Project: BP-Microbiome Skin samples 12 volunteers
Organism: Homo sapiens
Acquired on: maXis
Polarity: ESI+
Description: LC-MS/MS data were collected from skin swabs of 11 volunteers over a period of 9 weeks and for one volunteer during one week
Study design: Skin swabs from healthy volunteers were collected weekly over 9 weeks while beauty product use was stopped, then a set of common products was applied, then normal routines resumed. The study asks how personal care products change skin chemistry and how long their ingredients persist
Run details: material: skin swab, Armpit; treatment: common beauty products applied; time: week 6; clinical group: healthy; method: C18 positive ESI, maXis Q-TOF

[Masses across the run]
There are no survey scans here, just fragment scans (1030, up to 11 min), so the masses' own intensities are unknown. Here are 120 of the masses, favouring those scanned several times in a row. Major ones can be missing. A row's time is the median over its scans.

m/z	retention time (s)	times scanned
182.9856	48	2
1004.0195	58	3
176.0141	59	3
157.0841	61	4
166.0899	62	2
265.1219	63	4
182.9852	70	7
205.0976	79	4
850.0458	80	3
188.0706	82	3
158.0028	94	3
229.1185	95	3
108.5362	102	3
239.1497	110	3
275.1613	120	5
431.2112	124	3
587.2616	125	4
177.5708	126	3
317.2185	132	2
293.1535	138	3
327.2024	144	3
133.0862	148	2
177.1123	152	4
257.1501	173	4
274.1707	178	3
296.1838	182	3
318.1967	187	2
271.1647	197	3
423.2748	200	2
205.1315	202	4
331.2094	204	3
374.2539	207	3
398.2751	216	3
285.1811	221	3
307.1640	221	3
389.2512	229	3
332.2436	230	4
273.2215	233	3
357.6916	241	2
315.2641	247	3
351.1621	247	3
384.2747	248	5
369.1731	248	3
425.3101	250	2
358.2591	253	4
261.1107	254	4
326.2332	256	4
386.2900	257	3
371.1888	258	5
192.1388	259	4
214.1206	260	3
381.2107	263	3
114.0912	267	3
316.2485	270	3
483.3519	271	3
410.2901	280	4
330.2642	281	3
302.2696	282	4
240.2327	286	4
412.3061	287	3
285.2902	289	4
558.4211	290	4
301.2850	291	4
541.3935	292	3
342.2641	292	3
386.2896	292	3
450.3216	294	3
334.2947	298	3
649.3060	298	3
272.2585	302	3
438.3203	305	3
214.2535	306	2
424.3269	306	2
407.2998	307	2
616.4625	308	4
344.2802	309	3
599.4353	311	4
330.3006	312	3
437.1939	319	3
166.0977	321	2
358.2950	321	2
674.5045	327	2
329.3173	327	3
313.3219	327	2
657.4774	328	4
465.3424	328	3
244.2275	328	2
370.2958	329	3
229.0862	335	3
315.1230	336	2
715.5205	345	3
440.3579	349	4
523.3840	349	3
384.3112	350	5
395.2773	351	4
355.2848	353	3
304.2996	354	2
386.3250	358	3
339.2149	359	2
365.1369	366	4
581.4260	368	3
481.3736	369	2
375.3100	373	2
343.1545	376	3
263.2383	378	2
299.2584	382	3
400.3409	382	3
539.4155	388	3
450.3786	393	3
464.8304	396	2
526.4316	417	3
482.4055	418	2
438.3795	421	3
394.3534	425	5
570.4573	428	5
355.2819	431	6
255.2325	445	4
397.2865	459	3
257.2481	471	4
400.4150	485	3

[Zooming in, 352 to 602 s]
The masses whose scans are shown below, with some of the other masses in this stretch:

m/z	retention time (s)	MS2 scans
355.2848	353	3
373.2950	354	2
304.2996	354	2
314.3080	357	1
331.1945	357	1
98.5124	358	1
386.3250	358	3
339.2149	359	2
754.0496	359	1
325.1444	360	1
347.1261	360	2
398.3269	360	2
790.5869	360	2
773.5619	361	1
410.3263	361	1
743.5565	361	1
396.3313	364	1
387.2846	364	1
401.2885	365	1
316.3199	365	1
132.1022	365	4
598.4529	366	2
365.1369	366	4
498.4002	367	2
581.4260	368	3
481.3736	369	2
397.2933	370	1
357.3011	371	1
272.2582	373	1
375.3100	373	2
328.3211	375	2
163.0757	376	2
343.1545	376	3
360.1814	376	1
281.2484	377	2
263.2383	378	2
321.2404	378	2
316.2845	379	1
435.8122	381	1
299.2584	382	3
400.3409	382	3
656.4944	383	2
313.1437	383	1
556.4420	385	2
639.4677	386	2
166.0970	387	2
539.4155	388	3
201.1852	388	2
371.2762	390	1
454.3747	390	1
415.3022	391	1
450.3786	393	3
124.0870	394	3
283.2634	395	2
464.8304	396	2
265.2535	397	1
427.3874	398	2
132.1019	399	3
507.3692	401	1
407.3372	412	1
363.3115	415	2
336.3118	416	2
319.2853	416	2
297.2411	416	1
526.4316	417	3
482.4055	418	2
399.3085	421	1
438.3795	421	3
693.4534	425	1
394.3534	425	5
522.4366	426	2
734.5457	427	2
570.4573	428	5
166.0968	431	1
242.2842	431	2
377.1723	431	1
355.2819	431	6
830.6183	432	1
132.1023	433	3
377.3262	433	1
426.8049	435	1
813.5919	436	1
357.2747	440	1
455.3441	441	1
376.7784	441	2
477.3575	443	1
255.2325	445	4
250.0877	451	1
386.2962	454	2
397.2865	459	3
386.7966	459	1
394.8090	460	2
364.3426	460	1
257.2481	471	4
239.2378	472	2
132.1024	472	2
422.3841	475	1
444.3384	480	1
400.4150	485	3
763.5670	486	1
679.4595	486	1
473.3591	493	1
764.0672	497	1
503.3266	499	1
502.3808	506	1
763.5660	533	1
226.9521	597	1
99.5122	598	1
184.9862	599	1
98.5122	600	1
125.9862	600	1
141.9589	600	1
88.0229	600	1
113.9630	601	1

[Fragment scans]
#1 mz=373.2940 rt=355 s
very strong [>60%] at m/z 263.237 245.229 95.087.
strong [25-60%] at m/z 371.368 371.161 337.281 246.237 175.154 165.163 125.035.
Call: Best ion formula, uncertain: C21H41O5+. Much of the strong signal is not assigned to this ion.

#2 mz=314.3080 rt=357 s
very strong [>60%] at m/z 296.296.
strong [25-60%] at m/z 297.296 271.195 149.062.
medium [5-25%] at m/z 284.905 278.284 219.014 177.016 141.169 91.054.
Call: Ion formula C19H40NO2+; adduct and structure open. This scan alone may not settle the call. Much of the strong signal is not assigned to this ion.

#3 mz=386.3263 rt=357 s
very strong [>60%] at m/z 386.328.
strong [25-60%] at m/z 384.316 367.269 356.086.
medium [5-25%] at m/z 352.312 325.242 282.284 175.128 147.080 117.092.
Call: Best ion formula, uncertain: C22H44NO4+. This scan alone may not settle the call. Much of the strong signal is not assigned to this ion.

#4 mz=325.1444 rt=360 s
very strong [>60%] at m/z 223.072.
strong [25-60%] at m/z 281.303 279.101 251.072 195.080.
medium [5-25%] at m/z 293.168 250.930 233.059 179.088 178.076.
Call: Best ion formula, uncertain: C20H21O4+. Much of the strong signal is not assigned to this ion.

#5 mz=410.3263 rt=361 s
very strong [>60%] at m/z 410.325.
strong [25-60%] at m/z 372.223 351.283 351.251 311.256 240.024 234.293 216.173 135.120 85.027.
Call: Best ion formula, uncertain: C24H44NO4+.

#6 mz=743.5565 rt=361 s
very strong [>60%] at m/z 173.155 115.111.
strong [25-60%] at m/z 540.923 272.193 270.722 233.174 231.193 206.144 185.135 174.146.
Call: Small ions: 173.155 C10H21O2+. No formula scored well. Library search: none.

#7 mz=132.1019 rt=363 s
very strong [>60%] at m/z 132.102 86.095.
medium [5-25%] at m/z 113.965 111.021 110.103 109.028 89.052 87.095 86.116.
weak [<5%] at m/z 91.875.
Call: [M+H]+ of C6H13NO2; a weak lead is Leucine, CC(C)CC(N)C(=O)O or something close to it. This scan alone may not settle the call.
Fragment ions: 132.102: C6H14NO2+ precursor | 86.095: C5H12N+ (CH2O2 lost)

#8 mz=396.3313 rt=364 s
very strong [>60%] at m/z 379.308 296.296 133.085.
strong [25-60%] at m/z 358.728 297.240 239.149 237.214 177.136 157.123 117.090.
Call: No formula scored well. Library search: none.

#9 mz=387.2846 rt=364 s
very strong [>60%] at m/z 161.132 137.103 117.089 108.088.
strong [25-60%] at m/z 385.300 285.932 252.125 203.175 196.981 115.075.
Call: Small ions: 161.132 C12H17+. No formula scored well. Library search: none.

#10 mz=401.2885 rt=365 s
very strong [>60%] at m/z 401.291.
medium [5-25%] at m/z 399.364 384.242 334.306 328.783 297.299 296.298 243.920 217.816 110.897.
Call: No formula scored well. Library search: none.

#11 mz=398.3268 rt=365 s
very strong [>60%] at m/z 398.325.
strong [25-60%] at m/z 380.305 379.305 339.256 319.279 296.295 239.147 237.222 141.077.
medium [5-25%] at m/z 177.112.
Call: Best ion formula, uncertain: C23H44NO4+.

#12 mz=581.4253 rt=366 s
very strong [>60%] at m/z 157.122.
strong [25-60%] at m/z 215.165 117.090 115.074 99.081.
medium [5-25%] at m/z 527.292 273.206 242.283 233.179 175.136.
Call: Best ion formula, uncertain: C30H61O10+.
Fragment ions: 273.206: C15H29O4+ | 215.165: C12H23O3+ | 157.122: C9H17O2+ | 117.090: C6H13O2+ | 115.074: C6H11O2+ | 99.081: C6H11O+

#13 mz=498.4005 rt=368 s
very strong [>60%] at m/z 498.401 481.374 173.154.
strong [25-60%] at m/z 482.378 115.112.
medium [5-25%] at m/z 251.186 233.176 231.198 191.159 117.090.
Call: Ion formula C25H56NO8+; adduct and structure open.
Fragment ions: 498.401: C25H56NO8+ precursor | 481.374: C25H53O8+ (NH3 lost) | 251.186: C12H27O5+ | 233.176: C12H25O4+ | 173.154: C10H21O2+ | 117.090: C6H13O2+ | 115.112: C7H15O+

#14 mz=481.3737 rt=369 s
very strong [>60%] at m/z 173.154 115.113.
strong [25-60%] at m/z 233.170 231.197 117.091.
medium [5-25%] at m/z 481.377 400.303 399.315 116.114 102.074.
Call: Ion formula C25H53O8+; adduct and structure open. This ion alone may not settle the call.
Fragment ions: 481.377: C25H53O8+ precursor | 231.197: C13H27O3+ | 173.154: C10H21O2+ | 117.091: C6H13O2+ | 115.113: C7H15O+

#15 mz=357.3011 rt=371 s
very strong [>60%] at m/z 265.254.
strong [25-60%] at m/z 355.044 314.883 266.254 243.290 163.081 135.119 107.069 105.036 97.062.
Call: Best ion formula, uncertain: C21H41O4+. Much of the strong signal is not assigned to this ion.

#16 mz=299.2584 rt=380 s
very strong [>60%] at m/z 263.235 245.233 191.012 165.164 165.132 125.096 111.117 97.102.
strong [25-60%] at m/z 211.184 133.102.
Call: Ion formula C18H35O3+; adduct and structure open. Much of the strong signal is not assigned to this ion.

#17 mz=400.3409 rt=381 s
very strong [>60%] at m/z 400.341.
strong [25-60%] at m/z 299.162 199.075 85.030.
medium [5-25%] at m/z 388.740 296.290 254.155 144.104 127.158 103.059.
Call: Best ion formula, uncertain: C23H46NO4+. Much of the strong signal is not assigned to this ion.

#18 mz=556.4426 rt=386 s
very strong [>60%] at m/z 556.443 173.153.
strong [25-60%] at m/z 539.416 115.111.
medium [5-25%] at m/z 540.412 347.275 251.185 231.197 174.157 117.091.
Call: Ion formula C28H62NO9+; adduct and structure open.
Fragment ions: 556.443: C28H62NO9+ precursor | 540.412: C27H58NO9+ (CH4 lost) | 539.416: C28H59O9+ (NH3 lost) | 251.185: C12H27O5+ | 231.197: C13H27O3+ | 173.153: C10H21O2+ | 117.091: C6H13O2+ | 115.111: C7H15O+

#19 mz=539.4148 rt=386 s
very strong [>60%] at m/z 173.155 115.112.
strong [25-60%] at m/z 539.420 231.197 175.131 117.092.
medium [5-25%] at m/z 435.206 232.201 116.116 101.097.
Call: Best ion formula, uncertain: C28H59O9+.
Fragment ions: 539.420: C28H59O9+ precursor | 231.197: C13H27O3+ | 175.131: C9H19O3+ | 173.155: C10H21O2+ | 117.092: C6H13O2+ | 115.112: C7H15O+ | 101.097: C6H13O+
Ranked candidates for C28H58O9 [M+H]+: CCCCOCC(C)OCC(C)OCC(C)OCC(C)OCC(C)OCC(C)OCC(C)OCC(C)O (0.20) | CCCCOC(C)COC(C)COC(C)COC(C)COC(C)COC(C)COC(C)COC(C)CO (0.15) | something else (0.65)

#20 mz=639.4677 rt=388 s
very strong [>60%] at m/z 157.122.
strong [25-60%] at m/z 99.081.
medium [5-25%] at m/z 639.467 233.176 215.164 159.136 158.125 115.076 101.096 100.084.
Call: Ion C33H67O11+, likely [M+H]+ of C33H66O11; structure open.
Fragment ions: 639.467: C33H67O11+ precursor | 233.176: C12H25O4+ | 215.164: C12H23O3+ | 157.122: C9H17O2+ | 115.076: C6H11O2+ | 101.096: C6H13O+ | 99.081: C6H11O+

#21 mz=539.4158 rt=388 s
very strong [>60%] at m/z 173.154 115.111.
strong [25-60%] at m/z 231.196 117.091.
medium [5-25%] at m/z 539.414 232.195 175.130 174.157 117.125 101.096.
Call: Ion C28H59O9+, likely [M+H]+ of C28H58O9; structure open. Likely class: Organooxygen compounds.
Fragment ions: 539.414: C28H59O9+ precursor | 231.196: C13H27O3+ | 173.154: C10H21O2+ | 117.091: C6H13O2+ | 115.111: C7H15O+ | 101.096: C6H13O+
Ranked candidates for C28H58O9 [M+H]+: CCCCOC(C)COC(C)COC(C)COC(C)COC(C)COC(C)COC(C)COC(C)CO (0.17) | CCCCOCC(C)OCC(C)OCC(C)OCC(C)OCC(C)OCC(C)OCC(C)OCC(C)O (0.15) | something else (0.68)

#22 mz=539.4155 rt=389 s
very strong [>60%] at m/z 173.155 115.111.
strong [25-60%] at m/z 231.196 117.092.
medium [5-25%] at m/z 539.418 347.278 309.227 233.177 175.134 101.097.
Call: Ion C28H59O9+, likely [M+H]+ of C28H58O9; structure open. Likely class: Organooxygen compounds.
Fragment ions: 539.418: C28H59O9+ precursor | 347.278: C19H39O5+ | 309.227: C15H33O6+ | 231.196: C13H27O3+ | 175.134: C9H19O3+ | 173.155: C10H21O2+ | 117.092: C6H13O2+ | 115.111: C7H15O+ | 101.097: C6H13O+
Ranked candidates for C28H58O9 [M+H]+: CCCCOC(C)COC(C)COC(C)COC(C)COC(C)COC(C)COC(C)COC(C)CO (0.17) | CCCCOCC(C)OCC(C)OCC(C)OCC(C)OCC(C)OCC(C)OCC(C)OCC(C)O (0.15) | something else (0.68)

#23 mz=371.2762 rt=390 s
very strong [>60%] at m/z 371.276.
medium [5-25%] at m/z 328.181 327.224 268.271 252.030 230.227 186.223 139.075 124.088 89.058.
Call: Ion formula C19H40NaO5+; adduct and structure open. This ion alone may not settle the call.

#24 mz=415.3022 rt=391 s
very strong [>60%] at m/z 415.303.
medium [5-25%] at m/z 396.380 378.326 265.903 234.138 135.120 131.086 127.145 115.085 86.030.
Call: Ion formula C21H44NaO6+; adduct and structure open. This ion alone may not settle the call. Much of the strong signal is not assigned to this ion.

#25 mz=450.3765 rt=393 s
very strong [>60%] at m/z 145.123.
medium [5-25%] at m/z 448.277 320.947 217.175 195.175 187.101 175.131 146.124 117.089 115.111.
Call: Formula candidates: C24H52NO6+ 0.15. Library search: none.

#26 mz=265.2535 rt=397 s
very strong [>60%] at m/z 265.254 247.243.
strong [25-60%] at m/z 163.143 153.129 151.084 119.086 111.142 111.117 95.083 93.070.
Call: Best ion formula, uncertain: C18H33O+.

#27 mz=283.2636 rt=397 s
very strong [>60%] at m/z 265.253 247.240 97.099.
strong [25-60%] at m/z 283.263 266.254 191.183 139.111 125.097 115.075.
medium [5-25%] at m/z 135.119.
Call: Ion formula C18H35O2+; adduct and structure open.
Fragment ions: 283.263: C18H35O2+ precursor | 265.253: C18H33O+ (H2O lost) | 247.240: C18H31+ (2 H2O lost) | 139.111: C9H15O+ | 125.097: C8H13O+ | 115.075: C6H11O2+

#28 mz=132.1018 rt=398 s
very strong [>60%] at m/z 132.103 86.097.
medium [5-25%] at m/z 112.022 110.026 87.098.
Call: Ion C6H14NO2+, likely [M+H]+ of C6H13NO2; structure open.
Fragment ions: 132.103: C6H14NO2+ precursor | 86.097: C5H12N+ (CH2O2 lost)
Ranked candidates for C6H13NO2 [M+H]+: Leucine, CC(C)CC(N)C(=O)O (0.34) | Isoleucine, CCC(C)C(N)C(=O)O (0.03) | something else (0.63)

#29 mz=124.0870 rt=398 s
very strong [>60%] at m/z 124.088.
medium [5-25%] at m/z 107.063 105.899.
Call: Ion formula C6H10N3+; adduct and structure open. This scan alone may not settle the call.

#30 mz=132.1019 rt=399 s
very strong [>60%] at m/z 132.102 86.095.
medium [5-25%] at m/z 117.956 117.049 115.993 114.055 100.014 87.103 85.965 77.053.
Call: Ion C6H14NO2+, likely [M+H]+ of C6H13NO2; structure open.
Fragment ions: 132.102: C6H14NO2+ precursor | 86.095: C5H12N+ (CH2O2 lost)
Ranked candidates for C6H13NO2 [M+H]+: Leucine, CC(C)CC(N)C(=O)O (0.17) | Isoleucine, CCC(C)C(N)C(=O)O (0.05) | something else (0.78)

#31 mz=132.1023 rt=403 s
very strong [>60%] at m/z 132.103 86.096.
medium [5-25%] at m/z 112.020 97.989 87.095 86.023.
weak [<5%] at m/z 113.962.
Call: Ion C6H14NO2+, likely [M+H]+ of C6H13NO2; structure open.
Fragment ions: 132.103: C6H14NO2+ precursor | 86.096: C5H12N+ (CH2O2 lost)
Ranked candidates for C6H13NO2 [M+H]+: Leucine, CC(C)CC(N)C(=O)O (0.30) | Isoleucine, CCC(C)C(N)C(=O)O (0.07) | something else (0.63)

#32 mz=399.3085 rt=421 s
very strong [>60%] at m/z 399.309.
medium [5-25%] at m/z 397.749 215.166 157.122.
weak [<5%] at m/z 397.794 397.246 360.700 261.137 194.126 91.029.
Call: Ion formula C21H44NaO5+; adduct and structure open. This ion alone may not settle the call.

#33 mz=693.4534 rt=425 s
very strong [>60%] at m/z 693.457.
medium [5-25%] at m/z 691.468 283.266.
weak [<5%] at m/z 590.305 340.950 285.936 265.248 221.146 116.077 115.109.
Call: Best ion formula, uncertain: C34H70KO11+. This ion alone may not settle the call.

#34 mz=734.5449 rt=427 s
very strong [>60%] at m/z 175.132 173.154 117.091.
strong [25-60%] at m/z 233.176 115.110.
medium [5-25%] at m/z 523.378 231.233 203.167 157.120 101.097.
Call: Small ions: 101.097 C6H13O+. No formula scored well. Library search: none.

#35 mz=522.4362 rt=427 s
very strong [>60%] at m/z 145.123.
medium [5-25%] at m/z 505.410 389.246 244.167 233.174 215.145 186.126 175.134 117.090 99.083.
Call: Best ion formula, uncertain: C28H60NO7+.
Fragment ions: 505.410: C28H57O7+ (NH3 lost) | 233.174: C12H25O4+ | 215.145: C15H19O+ | 186.126: C13H16N+ | 175.134: C9H19O3+ | 145.123: C8H17O2+ | 117.090: C6H13O2+

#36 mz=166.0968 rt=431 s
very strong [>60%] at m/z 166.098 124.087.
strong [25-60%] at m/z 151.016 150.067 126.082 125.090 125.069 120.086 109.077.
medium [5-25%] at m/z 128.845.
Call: Ion formula C8H12N3O+; adduct and structure open. This scan alone may not settle the call.

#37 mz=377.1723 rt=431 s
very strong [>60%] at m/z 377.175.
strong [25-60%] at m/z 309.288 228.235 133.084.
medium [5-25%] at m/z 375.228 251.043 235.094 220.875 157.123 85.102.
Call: Small ions: 85.102 C6H13+. No formula scored well. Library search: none.

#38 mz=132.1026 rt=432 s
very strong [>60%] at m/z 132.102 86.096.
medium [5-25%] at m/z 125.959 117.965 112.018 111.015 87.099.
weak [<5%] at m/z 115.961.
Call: Ion C6H14NO2+, likely [M+H]+ of C6H13NO2; structure open. This scan alone may not settle the call.
Fragment ions: 132.102: C6H14NO2+ precursor | 86.096: C5H12N+ (CH2O2 lost)
Ranked candidates for C6H13NO2 [M+H]+: Leucine, CC(C)CC(N)C(=O)O (0.23) | Isoleucine, CCC(C)C(N)C(=O)O (0.03) | something else (0.74)

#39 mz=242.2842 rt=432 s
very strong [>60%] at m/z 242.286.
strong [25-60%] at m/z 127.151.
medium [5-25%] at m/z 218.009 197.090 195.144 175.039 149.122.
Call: Best ion formula, uncertain: C16H36N+. Much of the strong signal is not assigned to this ion.

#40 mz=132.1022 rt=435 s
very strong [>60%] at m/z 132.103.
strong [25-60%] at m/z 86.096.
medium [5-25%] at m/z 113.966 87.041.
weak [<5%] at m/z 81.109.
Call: Ion C6H14NO2+, likely [M+H]+ of C6H13NO2; structure open. Likely class: Carboxylic acids and derivatives.
Fragment ions: 132.103: C6H14NO2+ precursor | 86.096: C5H12N+ (CH2O2 lost)
Ranked candidates for C6H13NO2 [M+H]+: butylaminomethyl formate, CCCCNCOC=O (0.07) | 2-(ethylamino)-2-methylpropanoic acid, CCNC(C)(C)C(=O)O (0.03) | something else (0.90)

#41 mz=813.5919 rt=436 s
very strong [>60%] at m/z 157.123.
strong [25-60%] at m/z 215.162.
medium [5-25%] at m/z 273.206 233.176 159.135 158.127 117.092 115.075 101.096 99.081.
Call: Small ions: 157.123 C9H17O2+, 99.081 C6H11O+. No formula scored well. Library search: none.

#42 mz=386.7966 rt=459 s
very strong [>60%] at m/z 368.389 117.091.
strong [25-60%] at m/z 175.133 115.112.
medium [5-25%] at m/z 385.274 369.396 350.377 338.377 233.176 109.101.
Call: No formula scored well. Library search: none.

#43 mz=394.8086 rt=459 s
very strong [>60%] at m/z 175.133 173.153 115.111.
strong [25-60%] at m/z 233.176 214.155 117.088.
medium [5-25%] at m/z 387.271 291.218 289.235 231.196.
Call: No formula scored well. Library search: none.

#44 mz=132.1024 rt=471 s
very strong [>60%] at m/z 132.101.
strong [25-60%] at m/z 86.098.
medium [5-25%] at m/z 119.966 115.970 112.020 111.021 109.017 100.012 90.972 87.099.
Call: Ion C6H14NO2+, likely [M+H]+ of C6H13NO2; structure open.

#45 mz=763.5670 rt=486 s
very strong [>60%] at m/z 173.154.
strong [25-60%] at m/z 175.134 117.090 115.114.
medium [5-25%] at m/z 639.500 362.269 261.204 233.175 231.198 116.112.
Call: No formula scored well. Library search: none.

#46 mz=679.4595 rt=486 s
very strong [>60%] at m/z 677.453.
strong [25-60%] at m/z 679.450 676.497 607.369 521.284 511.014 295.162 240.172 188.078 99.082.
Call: No formula scored well. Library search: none.

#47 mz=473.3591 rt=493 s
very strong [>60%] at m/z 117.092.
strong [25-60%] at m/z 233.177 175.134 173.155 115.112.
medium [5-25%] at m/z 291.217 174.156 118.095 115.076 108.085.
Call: Small ions: 173.155 C10H21O2+, 115.076 C6H11O2+. No formula scored well. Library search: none.

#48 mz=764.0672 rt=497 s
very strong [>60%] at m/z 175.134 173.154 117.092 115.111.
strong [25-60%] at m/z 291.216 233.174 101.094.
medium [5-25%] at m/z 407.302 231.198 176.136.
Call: Small ions: 117.092 C6H13O2+. No formula scored well. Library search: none.

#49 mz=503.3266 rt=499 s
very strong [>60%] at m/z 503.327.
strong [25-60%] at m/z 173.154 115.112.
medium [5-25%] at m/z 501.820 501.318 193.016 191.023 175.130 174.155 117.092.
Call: Small ions: 117.092 C6H13O2+. No formula scored well. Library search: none.

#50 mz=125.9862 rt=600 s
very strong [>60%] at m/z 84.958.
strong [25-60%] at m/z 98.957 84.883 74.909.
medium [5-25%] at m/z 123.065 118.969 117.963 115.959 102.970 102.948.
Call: Likely inorganic or metal-containing ion. This scan alone may not settle the call.

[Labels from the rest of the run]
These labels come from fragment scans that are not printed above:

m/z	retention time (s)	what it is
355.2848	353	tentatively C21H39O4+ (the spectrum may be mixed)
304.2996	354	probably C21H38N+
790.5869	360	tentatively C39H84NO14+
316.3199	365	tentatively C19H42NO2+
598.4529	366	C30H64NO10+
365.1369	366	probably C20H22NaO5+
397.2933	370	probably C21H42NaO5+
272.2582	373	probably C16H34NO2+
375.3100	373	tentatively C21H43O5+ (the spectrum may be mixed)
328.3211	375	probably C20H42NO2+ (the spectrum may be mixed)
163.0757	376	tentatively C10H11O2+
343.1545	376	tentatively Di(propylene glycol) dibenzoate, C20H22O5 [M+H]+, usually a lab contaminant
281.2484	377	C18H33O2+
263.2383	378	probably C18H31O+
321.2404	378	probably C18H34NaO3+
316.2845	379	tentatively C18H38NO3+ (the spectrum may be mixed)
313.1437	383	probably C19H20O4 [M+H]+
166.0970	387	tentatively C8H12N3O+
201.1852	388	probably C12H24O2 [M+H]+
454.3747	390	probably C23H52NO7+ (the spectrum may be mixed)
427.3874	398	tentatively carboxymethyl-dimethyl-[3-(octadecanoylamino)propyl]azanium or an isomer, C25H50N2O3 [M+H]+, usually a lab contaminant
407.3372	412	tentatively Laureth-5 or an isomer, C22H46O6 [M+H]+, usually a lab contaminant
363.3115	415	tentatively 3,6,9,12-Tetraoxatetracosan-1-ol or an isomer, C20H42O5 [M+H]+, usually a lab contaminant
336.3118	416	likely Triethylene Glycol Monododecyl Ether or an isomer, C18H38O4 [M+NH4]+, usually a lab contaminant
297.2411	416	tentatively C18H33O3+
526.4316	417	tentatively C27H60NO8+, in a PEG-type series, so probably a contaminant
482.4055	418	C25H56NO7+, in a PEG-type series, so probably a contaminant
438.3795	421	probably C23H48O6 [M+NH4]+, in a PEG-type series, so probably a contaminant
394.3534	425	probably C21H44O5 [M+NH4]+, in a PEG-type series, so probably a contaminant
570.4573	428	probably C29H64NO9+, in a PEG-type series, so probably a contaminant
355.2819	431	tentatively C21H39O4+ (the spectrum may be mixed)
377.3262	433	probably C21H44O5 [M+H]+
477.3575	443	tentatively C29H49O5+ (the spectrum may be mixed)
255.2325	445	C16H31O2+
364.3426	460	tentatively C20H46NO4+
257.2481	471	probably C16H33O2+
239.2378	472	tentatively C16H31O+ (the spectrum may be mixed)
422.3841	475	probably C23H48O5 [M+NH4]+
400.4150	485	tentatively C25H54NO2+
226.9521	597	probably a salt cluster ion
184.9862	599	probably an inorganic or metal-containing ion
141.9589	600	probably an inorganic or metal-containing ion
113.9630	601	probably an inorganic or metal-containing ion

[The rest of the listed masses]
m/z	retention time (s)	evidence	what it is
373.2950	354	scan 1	tentatively C21H41O5+ (the spectrum may be mixed)
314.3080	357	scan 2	probably C19H40NO2+ (the spectrum may be mixed)
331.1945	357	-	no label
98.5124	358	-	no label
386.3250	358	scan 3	tentatively C22H44NO4+ (the spectrum may be mixed)
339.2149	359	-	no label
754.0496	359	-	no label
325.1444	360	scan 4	tentatively C20H21O4+ (the spectrum may be mixed)
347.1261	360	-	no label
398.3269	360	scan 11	tentatively C23H44NO4+
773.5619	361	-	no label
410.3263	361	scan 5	tentatively C24H44NO4+
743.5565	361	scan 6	no label
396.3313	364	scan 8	no label
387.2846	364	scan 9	no label
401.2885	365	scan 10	no label
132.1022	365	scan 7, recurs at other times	tentatively Leucine or an isomer, C6H13NO2 [M+H]+ (perhaps background, or a peak's tail)
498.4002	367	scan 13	C25H56NO8+
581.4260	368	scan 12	tentatively C30H61O10+
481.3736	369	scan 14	probably C25H53O8+
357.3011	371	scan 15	tentatively C21H41O4+ (the spectrum may be mixed)
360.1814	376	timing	probably [M+NH4]+ of the molecule that gives 343.1545 (tentatively Di(propylene glycol) dibenzoate), usually a lab contaminant
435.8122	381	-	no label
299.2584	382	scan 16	probably C18H35O3+ (the spectrum may be mixed)
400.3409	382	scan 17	tentatively C23H46NO4+ (the spectrum may be mixed)
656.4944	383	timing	probably [M+NH4]+ of the molecule that gives 639.4677 (C33H66O11)
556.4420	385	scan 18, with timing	probably [M+NH4]+ of the molecule that gives 539.4155 (C28H58O9)
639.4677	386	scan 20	probably C33H66O11 [M+H]+
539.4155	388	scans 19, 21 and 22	probably C28H58O9 [M+H]+
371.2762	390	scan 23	probably C19H40NaO5+
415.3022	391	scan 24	probably C21H44NaO6+ (the spectrum may be mixed)
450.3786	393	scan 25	no label
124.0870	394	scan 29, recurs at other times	probably C6H10N3+ (perhaps background, or a peak's tail)
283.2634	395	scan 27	C18H35O2+
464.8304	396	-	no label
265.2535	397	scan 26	tentatively C18H33O+
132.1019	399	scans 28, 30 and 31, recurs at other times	probably C6H13NO2 [M+H]+ (perhaps background, or a peak's tail)
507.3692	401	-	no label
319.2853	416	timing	probably [M+H]+ of the molecule that gives 336.3118 (likely Triethylene Glycol Monododecyl Ether or an isomer), usually a lab contaminant
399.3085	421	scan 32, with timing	probably [M+Na]+ of the molecule that gives 394.3534 (C21H44O5), in a PEG-type series, so probably a contaminant
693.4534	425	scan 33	tentatively C34H70KO11+
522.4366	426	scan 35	tentatively C28H60NO7+
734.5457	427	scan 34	no label
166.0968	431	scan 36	probably C8H12N3O+
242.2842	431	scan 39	tentatively C16H36N+ (the spectrum may be mixed)
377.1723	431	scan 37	no label
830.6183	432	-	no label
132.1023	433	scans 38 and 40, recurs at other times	probably C6H13NO2 [M+H]+ (perhaps background, or a peak's tail)
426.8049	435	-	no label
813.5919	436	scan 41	no label
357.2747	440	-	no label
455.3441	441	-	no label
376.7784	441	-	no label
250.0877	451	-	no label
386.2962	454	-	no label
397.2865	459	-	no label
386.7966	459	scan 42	no label
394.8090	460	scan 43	no label
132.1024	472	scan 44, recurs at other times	probably C6H13NO2 [M+H]+ (perhaps background, or a peak's tail)
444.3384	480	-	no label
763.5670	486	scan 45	no label
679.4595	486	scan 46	no label
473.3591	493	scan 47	no label
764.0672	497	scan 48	no label
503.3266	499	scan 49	no label
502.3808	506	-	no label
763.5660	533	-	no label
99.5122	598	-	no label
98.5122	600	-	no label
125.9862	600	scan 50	probably an inorganic or metal-containing ion
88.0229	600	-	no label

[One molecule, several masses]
- At 376 s, 2 masses probably come from one molecule, tentatively Di(propylene glycol) dibenzoate (C20H22O5), usually a lab contaminant: 343.1545 [M+H]+ and 360.1814 [M+NH4]+.
- At 386 s, 2 masses probably come from one molecule, C33H66O11: 639.4677 [M+H]+ and 656.4944 [M+NH4]+.
- At 388 s, 2 masses probably come from one molecule, C28H58O9: 539.4155 [M+H]+ and 556.4420 [M+NH4]+.
- At 416 s, 2 masses probably come from one molecule, likely Triethylene Glycol Monododecyl Ether or an isomer (C18H38O4), usually a lab contaminant: 336.3118 [M+NH4]+ and 319.2853 [M+H]+.
- At 425 s, 2 masses probably come from one molecule, C21H44O5, in a PEG-type series, so probably a contaminant: 394.3534 [M+NH4]+ and 399.3085 [M+Na]+.